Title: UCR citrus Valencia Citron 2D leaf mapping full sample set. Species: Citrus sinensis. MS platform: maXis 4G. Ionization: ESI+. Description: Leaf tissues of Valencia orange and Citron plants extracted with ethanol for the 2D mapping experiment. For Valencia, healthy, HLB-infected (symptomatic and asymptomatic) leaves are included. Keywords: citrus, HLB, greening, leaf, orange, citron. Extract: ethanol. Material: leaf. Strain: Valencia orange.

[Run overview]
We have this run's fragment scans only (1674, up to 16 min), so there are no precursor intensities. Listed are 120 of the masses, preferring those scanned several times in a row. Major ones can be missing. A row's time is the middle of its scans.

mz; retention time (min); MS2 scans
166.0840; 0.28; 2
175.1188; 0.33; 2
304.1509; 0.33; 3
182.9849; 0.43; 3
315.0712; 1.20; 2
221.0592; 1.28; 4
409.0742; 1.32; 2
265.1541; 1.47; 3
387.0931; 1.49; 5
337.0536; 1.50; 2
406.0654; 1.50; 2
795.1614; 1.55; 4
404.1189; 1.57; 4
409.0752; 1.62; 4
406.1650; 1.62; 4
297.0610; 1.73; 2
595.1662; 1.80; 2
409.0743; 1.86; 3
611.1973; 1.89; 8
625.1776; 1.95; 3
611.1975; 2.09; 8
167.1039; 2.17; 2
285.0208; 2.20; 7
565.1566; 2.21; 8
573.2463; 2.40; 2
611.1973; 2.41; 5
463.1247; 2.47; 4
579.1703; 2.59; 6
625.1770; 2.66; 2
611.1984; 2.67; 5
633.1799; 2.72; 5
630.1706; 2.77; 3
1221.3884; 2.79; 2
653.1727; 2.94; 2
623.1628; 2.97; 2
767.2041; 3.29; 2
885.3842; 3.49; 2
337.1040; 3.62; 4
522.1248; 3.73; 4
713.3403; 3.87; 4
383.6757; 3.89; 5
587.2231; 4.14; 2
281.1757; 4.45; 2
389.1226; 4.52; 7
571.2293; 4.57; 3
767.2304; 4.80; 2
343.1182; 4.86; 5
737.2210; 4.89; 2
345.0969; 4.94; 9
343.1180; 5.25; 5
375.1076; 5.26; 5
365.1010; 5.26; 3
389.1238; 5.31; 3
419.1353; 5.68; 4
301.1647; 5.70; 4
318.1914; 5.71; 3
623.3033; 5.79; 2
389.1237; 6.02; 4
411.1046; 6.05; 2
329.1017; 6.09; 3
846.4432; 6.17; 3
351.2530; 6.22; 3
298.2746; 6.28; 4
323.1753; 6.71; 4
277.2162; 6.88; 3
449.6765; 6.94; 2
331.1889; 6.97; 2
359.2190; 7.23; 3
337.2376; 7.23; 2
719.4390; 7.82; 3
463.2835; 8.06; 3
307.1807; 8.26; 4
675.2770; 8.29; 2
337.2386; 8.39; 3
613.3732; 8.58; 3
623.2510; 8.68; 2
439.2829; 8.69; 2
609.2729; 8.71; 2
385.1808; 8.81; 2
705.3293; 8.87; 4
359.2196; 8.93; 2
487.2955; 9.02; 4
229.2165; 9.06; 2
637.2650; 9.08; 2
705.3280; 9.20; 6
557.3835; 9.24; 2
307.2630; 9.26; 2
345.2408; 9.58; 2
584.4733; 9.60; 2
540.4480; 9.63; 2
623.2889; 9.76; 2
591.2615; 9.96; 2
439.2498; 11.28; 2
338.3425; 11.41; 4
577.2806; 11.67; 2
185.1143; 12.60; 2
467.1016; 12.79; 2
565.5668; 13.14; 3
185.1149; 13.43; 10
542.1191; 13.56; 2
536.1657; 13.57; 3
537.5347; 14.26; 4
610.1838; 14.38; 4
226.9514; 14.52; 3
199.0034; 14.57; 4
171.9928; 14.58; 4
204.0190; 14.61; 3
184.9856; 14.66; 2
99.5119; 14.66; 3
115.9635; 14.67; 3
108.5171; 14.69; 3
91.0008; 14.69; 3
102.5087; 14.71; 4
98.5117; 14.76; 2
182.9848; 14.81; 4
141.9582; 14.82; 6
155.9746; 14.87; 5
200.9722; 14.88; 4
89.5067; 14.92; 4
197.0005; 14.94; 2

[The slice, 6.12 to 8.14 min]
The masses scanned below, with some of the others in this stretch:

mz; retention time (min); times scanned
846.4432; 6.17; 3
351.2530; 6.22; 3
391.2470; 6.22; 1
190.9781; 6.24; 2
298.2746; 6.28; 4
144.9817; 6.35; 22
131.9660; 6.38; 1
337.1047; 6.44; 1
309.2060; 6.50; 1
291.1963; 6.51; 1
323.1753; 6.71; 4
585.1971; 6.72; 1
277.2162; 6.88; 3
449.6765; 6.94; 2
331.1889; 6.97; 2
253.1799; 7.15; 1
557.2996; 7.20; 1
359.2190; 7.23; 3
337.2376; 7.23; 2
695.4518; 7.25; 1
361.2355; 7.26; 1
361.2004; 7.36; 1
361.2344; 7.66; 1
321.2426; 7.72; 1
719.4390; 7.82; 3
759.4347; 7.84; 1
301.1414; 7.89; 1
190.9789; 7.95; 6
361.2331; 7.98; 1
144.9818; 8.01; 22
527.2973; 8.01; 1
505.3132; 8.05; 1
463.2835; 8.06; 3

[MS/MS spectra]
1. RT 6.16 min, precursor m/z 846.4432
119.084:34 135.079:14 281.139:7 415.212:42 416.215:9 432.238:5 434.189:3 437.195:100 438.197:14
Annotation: Tentatively Dimethyldibenzylidene sorbitol, Cc1ccc(C2OC3COC(c4ccc(C)c(C)c4)OC3C(C(O)CO)O2)cc1C or a related isomer (C24H30O6, [2M+NH4]+). This ion alone may not settle the call.
Fragment ions:
m/z 119.084 C9H11+
m/z 135.079 C9H11O+
m/z 281.139 C15H21O5+
m/z 415.212 C24H31O6+
m/z 432.238 C24H34NO6+
m/z 437.195 C26H29O6+

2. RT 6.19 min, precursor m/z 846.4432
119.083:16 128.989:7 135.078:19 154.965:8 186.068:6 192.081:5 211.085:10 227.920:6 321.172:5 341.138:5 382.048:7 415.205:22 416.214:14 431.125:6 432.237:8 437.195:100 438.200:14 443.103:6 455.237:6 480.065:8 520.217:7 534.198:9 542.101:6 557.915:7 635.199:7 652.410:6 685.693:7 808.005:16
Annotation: Tentatively Dimethyldibenzylidene sorbitol, Cc1ccc(C2OC3COC(c4ccc(C)c(C)c4)OC3C(C(O)CO)O2)cc1C or a related isomer (C24H30O6, [2M+NH4]+). This ion alone may not settle the call.
Fragment ions:
m/z 192.081 C14H10N+
m/z 341.138 C20H21O5+
m/z 415.205 C31H27O+
m/z 416.214 C16H34NO11+
m/z 431.125 C29H19O4+
m/z 432.237 C24H34NO6+
m/z 437.195 C26H29O6+
m/z 455.237 C34H31O+
m/z 520.217 C26H34NO10+
m/z 534.198 C26H32NO11+
m/z 652.410 C46H54NO2+

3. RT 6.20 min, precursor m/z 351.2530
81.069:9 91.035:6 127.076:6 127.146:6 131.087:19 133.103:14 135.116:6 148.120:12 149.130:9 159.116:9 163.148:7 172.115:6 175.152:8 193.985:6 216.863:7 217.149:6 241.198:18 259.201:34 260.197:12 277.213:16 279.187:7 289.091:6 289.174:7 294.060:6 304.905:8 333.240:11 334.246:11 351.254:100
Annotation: Likely formula C21H34O4 ([M+H]+, ion C21H35O4+).

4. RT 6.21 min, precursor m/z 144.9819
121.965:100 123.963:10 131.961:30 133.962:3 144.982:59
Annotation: Reads as inorganic or metal-containing ion.

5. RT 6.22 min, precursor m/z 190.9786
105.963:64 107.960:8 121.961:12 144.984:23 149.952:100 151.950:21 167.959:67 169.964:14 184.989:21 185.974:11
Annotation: Reads as inorganic or metal-containing ion.

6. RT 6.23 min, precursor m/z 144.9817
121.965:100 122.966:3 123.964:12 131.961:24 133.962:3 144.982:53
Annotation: Reads as inorganic or metal-containing ion.

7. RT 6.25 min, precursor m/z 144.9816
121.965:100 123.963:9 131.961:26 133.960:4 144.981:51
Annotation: Reads as inorganic or metal-containing ion.

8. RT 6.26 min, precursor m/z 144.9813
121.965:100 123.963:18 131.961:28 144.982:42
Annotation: Reads as inorganic or metal-containing ion.

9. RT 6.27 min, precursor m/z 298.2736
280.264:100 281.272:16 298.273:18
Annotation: Likely formula C18H35NO2 ([M+H]+, ion C18H36NO2+).
Fragment ions:
m/z 280.264 C18H34NO+
m/z 298.273 C18H36NO2+ precursor

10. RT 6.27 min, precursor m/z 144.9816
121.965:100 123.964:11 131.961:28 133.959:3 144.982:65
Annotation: Reads as inorganic or metal-containing ion.

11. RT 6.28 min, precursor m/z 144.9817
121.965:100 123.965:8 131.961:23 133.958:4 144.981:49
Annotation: Reads as inorganic or metal-containing ion.

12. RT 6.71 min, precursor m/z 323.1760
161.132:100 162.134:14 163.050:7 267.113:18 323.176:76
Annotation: Likely formula C20H22N2O2 ([M+H]+, ion C20H23N2O2+).
Fragment ions:
m/z 161.132 C12H17+
m/z 163.050 C8H7N2O2+
m/z 267.113 C16H15N2O2+
m/z 323.176 C20H23N2O2+ precursor
Candidates for C20H22N2O2 [M+H]+, with the chance of each:
4-[2-(4-tert-butylphenyl)ethoxy]-1H-quinazolin-2-one, CC(C)(C)c1ccc(CCOc2nc(=O)[nH]c3ccccc23)cc1 10%
CC(C)(C)c1ccc(CCOc2ncnc3cc(O)ccc23)cc1 (in silico) 5%
CC(C)(C)c1ccc(CCn2c(=O)[nH]c3ccccc3c2=O)cc1 (in silico) 3%
other 82%

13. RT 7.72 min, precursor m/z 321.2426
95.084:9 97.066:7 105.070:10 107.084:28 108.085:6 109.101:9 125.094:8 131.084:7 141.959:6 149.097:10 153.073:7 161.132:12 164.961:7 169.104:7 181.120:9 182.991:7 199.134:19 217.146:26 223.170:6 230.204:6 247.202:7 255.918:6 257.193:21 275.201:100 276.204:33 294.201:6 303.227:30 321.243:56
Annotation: Ion formula C20H33O3+; adduct and structure open.
Fragment ions:
m/z 105.070 C8H9+
m/z 107.084 C8H11+
m/z 109.101 C8H13+
m/z 131.084 C10H11+
m/z 149.097 C10H13O+
m/z 161.132 C12H17+
m/z 199.134 C11H19O3+
m/z 223.170 C14H23O2+
m/z 275.201 C18H27O2+
m/z 321.243 C20H33O3+ precursor

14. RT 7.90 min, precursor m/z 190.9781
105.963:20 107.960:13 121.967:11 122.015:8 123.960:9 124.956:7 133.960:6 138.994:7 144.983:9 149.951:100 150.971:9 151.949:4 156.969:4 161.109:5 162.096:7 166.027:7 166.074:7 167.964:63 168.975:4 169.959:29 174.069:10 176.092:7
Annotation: Reads as inorganic or metal-containing ion.

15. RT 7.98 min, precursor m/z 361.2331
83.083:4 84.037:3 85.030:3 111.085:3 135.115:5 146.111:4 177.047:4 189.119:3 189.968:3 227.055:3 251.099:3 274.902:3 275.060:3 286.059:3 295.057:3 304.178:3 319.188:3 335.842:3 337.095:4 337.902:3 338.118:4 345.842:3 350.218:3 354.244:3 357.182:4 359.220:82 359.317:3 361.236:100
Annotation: Ion formula probably C20H34NaO4+. This scan alone may not settle the call.

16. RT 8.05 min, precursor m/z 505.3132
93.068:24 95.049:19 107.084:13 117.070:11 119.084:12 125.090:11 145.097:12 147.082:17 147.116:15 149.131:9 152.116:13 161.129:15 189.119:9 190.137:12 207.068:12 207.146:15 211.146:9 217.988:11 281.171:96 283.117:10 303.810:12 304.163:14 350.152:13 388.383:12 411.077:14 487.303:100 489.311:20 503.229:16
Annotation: Precursor loses H2O to 487.303.

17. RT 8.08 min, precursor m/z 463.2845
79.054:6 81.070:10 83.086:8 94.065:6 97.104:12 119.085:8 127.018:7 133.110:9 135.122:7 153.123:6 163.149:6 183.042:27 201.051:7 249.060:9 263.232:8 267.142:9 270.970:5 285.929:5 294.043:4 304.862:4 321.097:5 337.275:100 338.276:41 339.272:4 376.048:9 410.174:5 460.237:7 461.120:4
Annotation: Likely formula C23H43O7P ([M+H]+, ion C23H44O7P+). Class: Glycerophospholipids. This scan alone may not settle the call.
Fragment ions:
m/z 79.054 C6H7+
m/z 81.070 C6H9+
m/z 83.086 C6H11+
m/z 119.085 C9H11+
m/z 163.149 C12H19+
m/z 183.042 C5H12O5P+
m/z 201.051 C5H14O6P+
m/z 337.275 C21H37O3+
Candidates for C23H43O7P [M+H]+, with the chance of each:
CCCCCC=CCC=CCCCCCCCC(=O)OCC(O)COP(=O)(O)OCC 45%
CCCCCC=CCC=CCCCCCCCC(=O)OCC(O)COP(=O)(OC)OC (in silico) 4%
CCCCCC=CCC=CCCCCCCCC(=O)OC(CO)COP(=O)(O)OCC (in silico) 3%
other 48%

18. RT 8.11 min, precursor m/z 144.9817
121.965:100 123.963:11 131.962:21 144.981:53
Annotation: Reads as inorganic or metal-containing ion.

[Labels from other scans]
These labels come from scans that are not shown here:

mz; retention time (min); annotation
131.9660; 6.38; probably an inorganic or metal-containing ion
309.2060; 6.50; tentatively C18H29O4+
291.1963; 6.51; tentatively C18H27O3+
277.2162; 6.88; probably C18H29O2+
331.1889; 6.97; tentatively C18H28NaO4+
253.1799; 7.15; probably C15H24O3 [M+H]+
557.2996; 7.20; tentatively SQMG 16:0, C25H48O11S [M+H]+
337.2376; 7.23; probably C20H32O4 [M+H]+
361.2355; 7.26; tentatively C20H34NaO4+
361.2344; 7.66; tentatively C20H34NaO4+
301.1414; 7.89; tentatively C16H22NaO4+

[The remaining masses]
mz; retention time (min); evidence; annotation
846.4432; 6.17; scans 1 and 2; tentatively Dimethyldibenzylidene sorbitol or an isomer, C24H30O6 [2M+NH4]+
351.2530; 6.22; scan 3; probably C21H34O4 [M+H]+
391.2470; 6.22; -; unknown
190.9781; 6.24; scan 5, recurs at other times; probably an inorganic or metal-containing ion (perhaps background, or a peak's tail)
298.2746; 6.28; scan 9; probably C18H35NO2 [M+H]+
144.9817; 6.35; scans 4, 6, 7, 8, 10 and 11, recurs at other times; probably an inorganic or metal-containing ion (perhaps background, or a peak's tail)
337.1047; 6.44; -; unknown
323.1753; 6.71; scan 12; probably C20H22N2O2 [M+H]+
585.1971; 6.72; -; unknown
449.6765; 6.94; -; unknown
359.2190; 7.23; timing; probably [M+Na]+ of the molecule that gives 337.2376 (C20H32O4)
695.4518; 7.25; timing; probably [2M+Na]+ of the molecule that gives 337.2376 (C20H32O4)
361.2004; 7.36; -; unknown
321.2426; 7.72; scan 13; C20H33O3+
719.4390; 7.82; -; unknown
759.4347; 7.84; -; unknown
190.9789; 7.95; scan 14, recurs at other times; probably an inorganic or metal-containing ion (perhaps background, or a peak's tail)
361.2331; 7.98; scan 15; tentatively C20H34NaO4+
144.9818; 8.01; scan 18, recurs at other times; probably an inorganic or metal-containing ion (perhaps background, or a peak's tail)
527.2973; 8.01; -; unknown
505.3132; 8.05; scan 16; unknown
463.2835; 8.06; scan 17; probably C23H43O7P [M+H]+

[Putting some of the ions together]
- At 7.23 min, 3 masses probably come from one molecule, C20H32O4: 337.2376 [M+H]+, 359.2190 [M+Na]+ and 695.4518 [2M+Na]+.